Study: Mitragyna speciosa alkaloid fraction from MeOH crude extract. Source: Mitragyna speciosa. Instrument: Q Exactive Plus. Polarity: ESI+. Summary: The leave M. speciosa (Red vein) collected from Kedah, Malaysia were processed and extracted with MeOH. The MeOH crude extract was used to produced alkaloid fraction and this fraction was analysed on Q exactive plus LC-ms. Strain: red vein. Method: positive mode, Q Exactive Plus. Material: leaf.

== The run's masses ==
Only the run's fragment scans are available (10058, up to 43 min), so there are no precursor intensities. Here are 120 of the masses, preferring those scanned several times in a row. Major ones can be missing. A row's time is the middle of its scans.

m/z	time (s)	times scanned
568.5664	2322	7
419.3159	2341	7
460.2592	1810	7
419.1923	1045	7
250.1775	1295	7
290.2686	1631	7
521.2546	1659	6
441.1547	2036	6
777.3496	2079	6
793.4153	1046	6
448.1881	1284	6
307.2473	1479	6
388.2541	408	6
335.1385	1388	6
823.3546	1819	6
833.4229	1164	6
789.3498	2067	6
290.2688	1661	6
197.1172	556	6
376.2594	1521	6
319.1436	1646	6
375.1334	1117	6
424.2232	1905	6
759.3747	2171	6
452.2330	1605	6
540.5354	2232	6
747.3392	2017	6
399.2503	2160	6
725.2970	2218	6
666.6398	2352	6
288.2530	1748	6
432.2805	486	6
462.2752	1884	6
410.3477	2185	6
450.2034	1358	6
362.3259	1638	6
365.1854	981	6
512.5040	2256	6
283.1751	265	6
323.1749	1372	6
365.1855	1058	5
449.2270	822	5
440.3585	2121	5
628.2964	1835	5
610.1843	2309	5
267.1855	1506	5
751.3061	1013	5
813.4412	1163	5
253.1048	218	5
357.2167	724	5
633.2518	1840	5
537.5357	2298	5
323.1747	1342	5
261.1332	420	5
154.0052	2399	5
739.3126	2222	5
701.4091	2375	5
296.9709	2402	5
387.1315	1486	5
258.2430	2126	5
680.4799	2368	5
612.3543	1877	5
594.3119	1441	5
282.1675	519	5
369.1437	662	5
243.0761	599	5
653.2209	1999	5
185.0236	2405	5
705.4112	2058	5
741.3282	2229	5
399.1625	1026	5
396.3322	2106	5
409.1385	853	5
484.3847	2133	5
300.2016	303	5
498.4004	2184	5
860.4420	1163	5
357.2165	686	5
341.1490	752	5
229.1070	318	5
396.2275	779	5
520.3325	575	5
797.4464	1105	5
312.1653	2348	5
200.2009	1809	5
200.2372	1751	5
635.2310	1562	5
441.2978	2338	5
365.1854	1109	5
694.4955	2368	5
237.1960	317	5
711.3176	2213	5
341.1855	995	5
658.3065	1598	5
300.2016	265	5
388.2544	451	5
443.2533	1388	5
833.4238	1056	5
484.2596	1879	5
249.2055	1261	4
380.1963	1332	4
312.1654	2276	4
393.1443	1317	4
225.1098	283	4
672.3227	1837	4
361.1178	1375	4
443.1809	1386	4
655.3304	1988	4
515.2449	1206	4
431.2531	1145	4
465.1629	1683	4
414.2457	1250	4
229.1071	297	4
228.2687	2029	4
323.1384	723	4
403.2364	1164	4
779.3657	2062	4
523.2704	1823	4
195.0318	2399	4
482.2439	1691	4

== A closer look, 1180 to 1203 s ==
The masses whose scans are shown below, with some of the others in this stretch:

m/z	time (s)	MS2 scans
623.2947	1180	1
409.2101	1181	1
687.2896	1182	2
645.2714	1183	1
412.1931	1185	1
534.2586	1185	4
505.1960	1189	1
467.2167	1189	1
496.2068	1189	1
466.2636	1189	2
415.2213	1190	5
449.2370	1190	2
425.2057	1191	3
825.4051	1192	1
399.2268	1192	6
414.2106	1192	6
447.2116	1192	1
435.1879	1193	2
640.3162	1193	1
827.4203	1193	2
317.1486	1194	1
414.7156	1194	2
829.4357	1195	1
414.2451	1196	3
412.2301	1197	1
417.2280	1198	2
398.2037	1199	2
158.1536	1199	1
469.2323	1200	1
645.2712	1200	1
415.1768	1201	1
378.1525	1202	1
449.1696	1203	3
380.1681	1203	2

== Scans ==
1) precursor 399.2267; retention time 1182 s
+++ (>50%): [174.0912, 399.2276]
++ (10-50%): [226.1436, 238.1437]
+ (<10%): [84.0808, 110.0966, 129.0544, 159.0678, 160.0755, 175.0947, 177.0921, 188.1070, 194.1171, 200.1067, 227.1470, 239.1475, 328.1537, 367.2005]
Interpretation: [M+H]+, C23H30N2O4, CCC1CN2CCc3c([nH]c4cccc(OC)c34)C2CC1C(=COC)C(=O)OC, Mitragynine [level 2].
Assigned peaks: 399.2276 C23H31N2O4+ (precursor); 367.2005 C22H27N2O3+ (CH4O lost); 328.1537 C19H22NO4+ (C4H9N lost); 238.1437 C13H20NO3+; 226.1436 C12H20NO3+; 200.1067 C13H14NO+; 194.1171 C11H16NO2+; 188.1070 C12H14NO+; 174.0912 C11H12NO+; 160.0755 C10H10NO+; 129.0544 C6H9O3+; 110.0966 C7H12N+

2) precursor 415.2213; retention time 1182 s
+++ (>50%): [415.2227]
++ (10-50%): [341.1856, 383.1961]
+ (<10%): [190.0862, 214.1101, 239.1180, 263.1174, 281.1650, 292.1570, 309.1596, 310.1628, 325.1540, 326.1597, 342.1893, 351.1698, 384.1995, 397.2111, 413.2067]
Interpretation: [M+H]+ of C23H30N2O5; a weak lead is 7-Hydroxymitragynine, CCC1CN2CCC3(O)C(=Nc4cccc(OC)c43)C2CC1C(=COC)C(=O)OC or something close to it.
Assigned peaks: 415.2227 C23H31N2O5+ (precursor); 397.2111 C23H29N2O4+ (H2O lost); 383.1961 C22H27N2O4+ (CH4O lost); 351.1698 C21H23N2O3+; 341.1856 C20H25N2O3+ (C3H6O2 lost); 325.1540 C19H21N2O3+ (C4H10O2 lost); 309.1596 C19H21N2O2+; 292.1570 C19H20N2O+•; 281.1650 C18H21N2O+; 239.1180 C15H15N2O+; 214.1101 C13H14N2O+•; 190.0862 C11H12NO2+

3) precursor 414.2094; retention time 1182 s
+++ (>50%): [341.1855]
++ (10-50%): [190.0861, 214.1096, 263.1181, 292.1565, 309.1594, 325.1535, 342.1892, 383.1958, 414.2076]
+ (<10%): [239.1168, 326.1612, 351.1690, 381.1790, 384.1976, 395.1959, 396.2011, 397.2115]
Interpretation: C23H29N2O5+; most likely C23H28N2O5 as [M+H]+. No structure assigned. What was isolated is the M+1 isotope of that ion.

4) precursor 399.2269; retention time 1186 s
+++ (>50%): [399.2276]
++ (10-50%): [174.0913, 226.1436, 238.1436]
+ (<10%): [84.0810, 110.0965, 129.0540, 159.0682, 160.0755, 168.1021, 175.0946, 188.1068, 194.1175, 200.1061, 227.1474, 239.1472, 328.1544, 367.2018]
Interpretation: Level 2: Mitragynine | C23H30N2O4 | [M+H]+ | CCC1CN2CCc3c([nH]c4cccc(OC)c34)C2CC1C(=COC)C(=O)OC.
Assigned peaks: 399.2276 C23H31N2O4+ (precursor); 367.2018 C22H27N2O3+ (CH4O lost); 328.1544 C19H22NO4+ (C4H9N lost); 238.1436 C13H20NO3+; 226.1436 C12H20NO3+; 200.1061 C13H14NO+; 194.1175 C11H16NO2+; 188.1068 C12H14NO+; 174.0913 C11H12NO+; 168.1021 C9H14NO2+; 160.0755 C10H10NO+; 129.0540 C6H9O3+; 110.0965 C7H12N+

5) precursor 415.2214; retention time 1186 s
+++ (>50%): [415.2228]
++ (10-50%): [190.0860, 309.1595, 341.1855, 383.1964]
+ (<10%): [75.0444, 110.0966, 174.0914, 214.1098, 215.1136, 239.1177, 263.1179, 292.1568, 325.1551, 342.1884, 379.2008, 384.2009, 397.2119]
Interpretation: [M+H]+ of C23H30N2O5; a weak lead is 7-Hydroxymitragynine, CCC1CN2CCC3(O)C(=Nc4cccc(OC)c43)C2CC1C(=COC)C(=O)OC or something close to it.
Assigned peaks: 415.2228 C23H31N2O5+ (precursor); 397.2119 C23H29N2O4+ (H2O lost); 383.1964 C22H27N2O4+ (CH4O lost); 379.2008 C23H27N2O3+ (2 H2O lost); 341.1855 C20H25N2O3+ (C3H6O2 lost); 325.1551 C19H21N2O3+ (C4H10O2 lost); 309.1595 C19H21N2O2+; 292.1568 C19H20N2O+•; 239.1177 C15H15N2O+; 214.1098 C13H14N2O+•; 190.0860 C11H12NO2+; 174.0914 C11H12NO+; 110.0966 C7H12N+; 75.0444 C3H7O2+

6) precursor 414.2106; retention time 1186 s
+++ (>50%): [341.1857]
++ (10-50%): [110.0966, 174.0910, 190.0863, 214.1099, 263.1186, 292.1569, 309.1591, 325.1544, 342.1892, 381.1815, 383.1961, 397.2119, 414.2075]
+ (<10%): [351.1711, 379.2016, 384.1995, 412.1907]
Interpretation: C23H29N2O5+; most likely C23H28N2O5 as [M+H]+. No structure assigned. What was isolated is the M+1 isotope of that ion.

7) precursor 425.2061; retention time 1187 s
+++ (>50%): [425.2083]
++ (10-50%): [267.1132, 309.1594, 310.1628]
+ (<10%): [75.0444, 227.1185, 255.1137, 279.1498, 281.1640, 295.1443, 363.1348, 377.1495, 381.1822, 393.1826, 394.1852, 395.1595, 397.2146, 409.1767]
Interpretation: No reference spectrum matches. Tentative formulas, best first: C24H29N2O5+, score 0.26. Losses from the precursor: C6H10O4 to 279.1498. Low-mass fragments fit 75.0444 C3H7O2+.

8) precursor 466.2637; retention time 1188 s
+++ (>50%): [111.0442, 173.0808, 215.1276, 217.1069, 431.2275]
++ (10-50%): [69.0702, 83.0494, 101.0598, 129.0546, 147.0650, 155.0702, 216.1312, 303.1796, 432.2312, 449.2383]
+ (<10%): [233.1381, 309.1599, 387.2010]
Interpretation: C21H40NO10+; most likely C21H36O10 as [M+NH4]+. No structure assigned.
Assigned peaks: 449.2383 C21H37O10+ (NH3 lost); 431.2275 C21H35O9+ (H2O + NH3 lost); 387.2010 C19H31O8+; 303.1796 C15H27O6+; 233.1381 C11H21O5+; 217.1069 C10H17O5+; 215.1276 C11H19O4+; 173.0808 C8H13O4+; 155.0702 C8H11O3+; 147.0650 C6H11O4+; 129.0546 C6H9O3+; 111.0442 C6H7O2+; 101.0598 C5H9O2+; 83.0494 C5H7O+; 69.0702 C5H9+

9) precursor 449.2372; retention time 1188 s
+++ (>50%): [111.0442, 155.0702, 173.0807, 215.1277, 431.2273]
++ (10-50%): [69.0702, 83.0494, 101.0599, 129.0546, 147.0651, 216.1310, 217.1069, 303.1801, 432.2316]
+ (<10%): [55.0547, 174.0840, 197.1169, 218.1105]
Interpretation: Comes out with scan 8, and the two masses fit one molecule, C21H36O10, as [M+NH4]+ there and [M+H]+ here. The ion is then C21H37O10+.
Assigned peaks: 431.2273 C21H35O9+ (H2O lost); 303.1801 C15H27O6+; 217.1069 C10H17O5+; 215.1277 C11H19O4+; 197.1169 C11H17O3+; 173.0807 C8H13O4+; 155.0702 C8H11O3+; 147.0651 C6H11O4+; 129.0546 C6H9O3+; 111.0442 C6H7O2+; 101.0599 C5H9O2+; 83.0494 C5H7O+; 69.0702 C5H9+; 55.0547 C4H7+

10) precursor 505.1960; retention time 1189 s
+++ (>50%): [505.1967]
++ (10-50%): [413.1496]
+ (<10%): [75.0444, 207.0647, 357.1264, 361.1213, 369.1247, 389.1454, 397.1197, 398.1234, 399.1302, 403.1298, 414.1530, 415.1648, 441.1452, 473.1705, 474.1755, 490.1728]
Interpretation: Best ion formula, uncertain: C28H29N2O7+.
Assigned peaks: 505.1967 C28H29N2O7+ (precursor); 490.1728 C27H26N2O7+•; 473.1705 C27H25N2O6+ (CH4O lost); 441.1452 C26H21N2O5+; 415.1648 C25H23N2O4+ (C3H6O3 lost); 413.1496 C25H21N2O4+ (C3H8O3 lost); 403.1298 C23H19N2O5+; 399.1302 C21H21NO7+•; 398.1234 C21H20NO7+; 389.1454 C20H23NO7+•; 369.1247 C23H17N2O3+; 361.1213 C26H17O2+; 357.1264 C27H17O+; 207.0647 C11H11O4+; 75.0444 C3H7O2+
Possible structures for C28H28N2O7 [M+H]+ (probability): COC(=O)c1c(C(=O)OC)c(-c2cc(OC)c(OC)c(OC)c2)n2c1Cc1c(n(C)c3ccccc13)C2 0.20; other 0.80

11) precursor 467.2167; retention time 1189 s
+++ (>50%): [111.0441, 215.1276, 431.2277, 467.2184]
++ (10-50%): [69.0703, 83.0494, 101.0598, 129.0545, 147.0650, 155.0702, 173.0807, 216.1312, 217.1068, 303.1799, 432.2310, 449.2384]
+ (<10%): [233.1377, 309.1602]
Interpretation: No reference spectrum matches. Formula: undetermined. Low-mass fragments fit 83.0494 C5H7O+, 69.0703 C5H9+.

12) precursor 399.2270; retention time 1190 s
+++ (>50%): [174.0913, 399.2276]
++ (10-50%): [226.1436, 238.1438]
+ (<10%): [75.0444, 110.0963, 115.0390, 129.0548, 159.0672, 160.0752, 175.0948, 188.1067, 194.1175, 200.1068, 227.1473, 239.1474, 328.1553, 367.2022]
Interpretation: [M+H]+ of Mitragynine (C23H30N2O4); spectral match. CCC1CN2CCc3c([nH]c4cccc(OC)c34)C2CC1C(=COC)C(=O)OC.
Assigned peaks: 399.2276 C23H31N2O4+ (precursor); 367.2022 C22H27N2O3+ (CH4O lost); 328.1553 C19H22NO4+ (C4H9N lost); 238.1438 C13H20NO3+; 226.1436 C12H20NO3+; 200.1068 C13H14NO+; 194.1175 C11H16NO2+; 188.1067 C12H14NO+; 174.0913 C11H12NO+; 160.0752 C10H10NO+; 129.0548 C6H9O3+; 110.0963 C7H12N+

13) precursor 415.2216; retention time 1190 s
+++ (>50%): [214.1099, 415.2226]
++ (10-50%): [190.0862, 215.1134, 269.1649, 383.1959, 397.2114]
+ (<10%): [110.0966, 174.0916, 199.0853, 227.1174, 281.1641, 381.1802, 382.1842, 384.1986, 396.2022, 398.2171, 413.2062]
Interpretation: Likely 7-Hydroxymitragynine, CCC1CN2CCC3(O)C(=Nc4cccc(OC)c43)C2CC1C(=COC)C(=O)OC or a close isomer (C23H30N2O5, [M+H]+).
Assigned peaks: 415.2226 C23H31N2O5+ (precursor); 397.2114 C23H29N2O4+ (H2O lost); 383.1959 C22H27N2O4+ (CH4O lost); 381.1802 C22H25N2O4+; 281.1641 C18H21N2O+; 269.1649 C17H21N2O+; 227.1174 C14H15N2O+; 214.1099 C13H14N2O+•; 190.0862 C11H12NO2+; 174.0916 C11H12NO+; 110.0966 C7H12N+

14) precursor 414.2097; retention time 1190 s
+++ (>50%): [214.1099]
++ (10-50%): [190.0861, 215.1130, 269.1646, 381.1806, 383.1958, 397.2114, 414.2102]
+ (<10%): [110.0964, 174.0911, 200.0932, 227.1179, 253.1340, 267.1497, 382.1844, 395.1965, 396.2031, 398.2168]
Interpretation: C23H29N2O5+; most likely C23H28N2O5 as [M+H]+. No structure assigned. What was isolated is the M+1 isotope of that ion.

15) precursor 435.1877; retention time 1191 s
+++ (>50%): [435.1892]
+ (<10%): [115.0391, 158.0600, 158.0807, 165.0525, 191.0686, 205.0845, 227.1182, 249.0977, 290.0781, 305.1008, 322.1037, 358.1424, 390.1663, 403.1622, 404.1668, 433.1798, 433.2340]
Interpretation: C23H28N2NaO5+; most likely C23H28N2O5 as [M+Na]+. No structure assigned. This ion alone may not settle the call.
Assigned peaks: 435.1892 C23H28N2NaO5+ (precursor); 403.1622 C22H24N2NaO4+ (CH4O lost); 390.1663 C22H25NNaO4+ (CH3NO lost); 322.1037 C17H17NNaO4+; 305.1008 C17H16NNaO3+•; 290.0781 C16H13NNaO3+; 249.0977 C11H16NNaO4+•; 227.1182 C14H15N2O+; 205.0845 C10H14NaO3+; 191.0686 C9H12NaO3+; 165.0525 C7H10NaO3+; 158.0807 C7H12NO3+; 158.0600 C10H8NO+; 115.0391 C5H7O3+

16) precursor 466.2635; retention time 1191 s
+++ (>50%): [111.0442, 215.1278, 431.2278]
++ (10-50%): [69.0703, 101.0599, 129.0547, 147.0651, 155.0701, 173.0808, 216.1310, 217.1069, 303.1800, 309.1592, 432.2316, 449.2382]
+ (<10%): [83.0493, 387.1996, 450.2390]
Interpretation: C21H40NO10+; most likely C21H36O10 as [M+NH4]+. No structure assigned.
Assigned peaks: 449.2382 C21H37O10+ (NH3 lost); 431.2278 C21H35O9+ (H2O + NH3 lost); 387.1996 C19H31O8+; 303.1800 C15H27O6+; 217.1069 C10H17O5+; 215.1278 C11H19O4+; 173.0808 C8H13O4+; 155.0701 C8H11O3+; 147.0651 C6H11O4+; 129.0547 C6H9O3+; 111.0442 C6H7O2+; 101.0599 C5H9O2+; 83.0493 C5H7O+; 69.0703 C5H9+

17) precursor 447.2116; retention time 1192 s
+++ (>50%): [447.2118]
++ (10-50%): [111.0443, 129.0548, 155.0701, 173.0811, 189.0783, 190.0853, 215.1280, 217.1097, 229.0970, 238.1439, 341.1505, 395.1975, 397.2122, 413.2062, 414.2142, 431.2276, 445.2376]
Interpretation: Best ion formula, uncertain: C23H31N2O7+. This ion alone may not settle the call.
Assigned peaks: 447.2118 C23H31N2O7+ (precursor); 341.1505 C19H21N2O4+; 238.1439 C13H20NO3+; 229.0970 C13H13N2O2+; 217.1097 C13H15NO2+•; 215.1280 C11H19O4+; 190.0853 C11H12NO2+; 189.0783 C11H11NO2+•; 173.0811 C8H13O4+; 155.0701 C8H11O3+; 129.0548 C6H9O3+; 111.0443 C6H7O2+

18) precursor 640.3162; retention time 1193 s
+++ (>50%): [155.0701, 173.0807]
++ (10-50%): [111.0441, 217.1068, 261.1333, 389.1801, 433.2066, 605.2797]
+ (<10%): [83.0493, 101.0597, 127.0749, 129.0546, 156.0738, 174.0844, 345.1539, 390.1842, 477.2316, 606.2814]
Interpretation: C28H50NO15+; most likely C28H46O15 as [M+NH4]+. No structure assigned.
Assigned peaks: 605.2797 C28H45O14+ (H2O + NH3 lost); 477.2316 C22H37O11+; 433.2066 C20H33O10+; 389.1801 C18H29O9+; 345.1539 C16H25O8+; 261.1333 C12H21O6+; 217.1068 C10H17O5+; 173.0807 C8H13O4+; 155.0701 C8H11O3+; 129.0546 C6H9O3+; 127.0749 C7H11O2+; 111.0441 C6H7O2+; 101.0597 C5H9O2+; 83.0493 C5H7O+

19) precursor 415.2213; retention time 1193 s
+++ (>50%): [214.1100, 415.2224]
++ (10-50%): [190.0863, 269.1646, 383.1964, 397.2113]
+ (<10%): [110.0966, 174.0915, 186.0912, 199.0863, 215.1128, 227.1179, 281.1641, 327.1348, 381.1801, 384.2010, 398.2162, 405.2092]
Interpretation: Likely 7-Hydroxymitragynine, CCC1CN2CCC3(O)C(=Nc4cccc(OC)c43)C2CC1C(=COC)C(=O)OC or a close isomer (C23H30N2O5, [M+H]+).
Assigned peaks: 415.2224 C23H31N2O5+ (precursor); 397.2113 C23H29N2O4+ (H2O lost); 383.1964 C22H27N2O4+ (CH4O lost); 381.1801 C22H25N2O4+; 327.1348 C18H19N2O4+ (C5H12O lost); 281.1641 C18H21N2O+; 269.1646 C17H21N2O+; 227.1179 C14H15N2O+; 214.1100 C13H14N2O+•; 199.0863 C12H11N2O+; 190.0863 C11H12NO2+; 186.0912 C12H12NO+; 174.0915 C11H12NO+; 110.0966 C7H12N+

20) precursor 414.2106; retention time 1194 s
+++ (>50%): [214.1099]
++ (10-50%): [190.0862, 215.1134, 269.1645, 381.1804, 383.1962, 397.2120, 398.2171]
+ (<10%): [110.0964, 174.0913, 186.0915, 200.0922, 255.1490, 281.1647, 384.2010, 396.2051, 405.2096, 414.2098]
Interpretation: C23H29N2O5+; most likely C23H28N2O5 as [M+H]+. No structure assigned. What was isolated is the M+1 isotope of that ion.

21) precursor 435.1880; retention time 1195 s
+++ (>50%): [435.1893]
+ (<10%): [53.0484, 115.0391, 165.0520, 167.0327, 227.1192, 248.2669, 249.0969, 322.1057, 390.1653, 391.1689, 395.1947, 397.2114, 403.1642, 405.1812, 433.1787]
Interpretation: C23H28N2NaO5+; most likely C23H28N2O5 as [M+Na]+. No structure assigned. This ion alone may not settle the call.
Assigned peaks: 435.1893 C23H28N2NaO5+ (precursor); 403.1642 C22H24N2NaO4+ (CH4O lost); 249.0969 C11H16NNaO4+•; 227.1192 C14H15N2O+; 165.0520 C7H10NaO3+; 115.0391 C5H7O3+

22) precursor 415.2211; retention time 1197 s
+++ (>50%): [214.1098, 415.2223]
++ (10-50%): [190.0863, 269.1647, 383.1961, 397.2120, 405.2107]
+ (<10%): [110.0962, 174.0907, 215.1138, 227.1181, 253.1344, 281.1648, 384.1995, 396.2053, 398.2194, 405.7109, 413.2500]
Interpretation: [M+H]+ of C23H30N2O5; a weak lead is 7-Hydroxymitragynine, CCC1CN2CCC3(O)C(=Nc4cccc(OC)c43)C2CC1C(=COC)C(=O)OC or something close to it.
Assigned peaks: 415.2223 C23H31N2O5+ (precursor); 398.2194 C23H30N2O4+•; 397.2120 C23H29N2O4+ (H2O lost); 396.2053 C23H28N2O4+•; 383.1961 C22H27N2O4+ (CH4O lost); 281.1648 C18H21N2O+; 269.1647 C17H21N2O+; 253.1344 C16H17N2O+; 227.1181 C14H15N2O+; 214.1098 C13H14N2O+•; 190.0863 C11H12NO2+; 174.0907 C11H12NO+; 110.0962 C7H12N+

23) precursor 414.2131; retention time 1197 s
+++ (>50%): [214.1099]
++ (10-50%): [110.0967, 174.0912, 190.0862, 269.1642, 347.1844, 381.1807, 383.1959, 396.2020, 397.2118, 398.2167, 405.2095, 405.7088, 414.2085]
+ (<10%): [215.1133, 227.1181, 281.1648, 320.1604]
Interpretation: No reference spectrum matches. Formula: undetermined. Losses from the precursor: H2O to 396.2020. Low-mass fragments fit 110.0967 C7H12N+.

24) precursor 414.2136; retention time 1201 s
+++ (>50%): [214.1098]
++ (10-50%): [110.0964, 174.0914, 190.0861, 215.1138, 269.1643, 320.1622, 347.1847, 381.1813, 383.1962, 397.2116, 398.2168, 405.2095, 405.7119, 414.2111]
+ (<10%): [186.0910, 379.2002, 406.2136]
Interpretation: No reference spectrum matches. Formula: undetermined. Low-mass fragments fit 110.0964 C7H12N+.

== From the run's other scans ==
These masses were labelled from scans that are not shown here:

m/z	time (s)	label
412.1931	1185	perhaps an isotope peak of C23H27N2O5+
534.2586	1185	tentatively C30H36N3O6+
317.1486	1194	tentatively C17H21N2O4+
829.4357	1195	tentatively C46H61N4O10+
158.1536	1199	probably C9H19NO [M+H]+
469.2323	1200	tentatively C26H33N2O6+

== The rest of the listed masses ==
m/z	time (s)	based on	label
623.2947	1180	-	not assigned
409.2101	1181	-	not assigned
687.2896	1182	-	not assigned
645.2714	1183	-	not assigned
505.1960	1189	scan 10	tentatively C28H29N2O7+
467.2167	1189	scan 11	not assigned
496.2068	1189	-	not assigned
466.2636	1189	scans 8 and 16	probably C21H36O10 [M+NH4]+
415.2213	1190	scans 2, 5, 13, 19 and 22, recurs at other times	likely 7-Hydroxymitragynine or an isomer, C23H30N2O5 [M+H]+ (perhaps background, or a peak's tail)
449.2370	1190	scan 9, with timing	probably [M+H]+ of the molecule that gives 466.2636 (C21H36O10)
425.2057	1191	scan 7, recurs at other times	not assigned (perhaps background, or a peak's tail)
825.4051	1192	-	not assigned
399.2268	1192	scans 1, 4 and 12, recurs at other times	putatively Mitragynine, C23H30N2O4 [M+H]+ (perhaps background, or a peak's tail)
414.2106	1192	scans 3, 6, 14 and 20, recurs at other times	perhaps an isotope peak of C23H29N2O5+ (perhaps background, or a peak's tail)
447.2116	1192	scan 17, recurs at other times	tentatively C23H31N2O7+ (perhaps background, or a peak's tail)
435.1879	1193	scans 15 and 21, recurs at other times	probably C23H28N2O5 [M+Na]+ (perhaps background, or a peak's tail)
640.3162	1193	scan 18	probably C28H46O15 [M+NH4]+
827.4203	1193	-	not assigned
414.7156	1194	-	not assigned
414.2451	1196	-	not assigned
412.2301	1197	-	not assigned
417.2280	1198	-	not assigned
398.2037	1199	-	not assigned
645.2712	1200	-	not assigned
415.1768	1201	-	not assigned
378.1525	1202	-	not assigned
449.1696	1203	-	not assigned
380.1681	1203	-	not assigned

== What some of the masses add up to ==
- At 1189 s, 2 masses probably come from one molecule, C21H36O10: 466.2636 [M+NH4]+ and 449.2370 [M+H]+.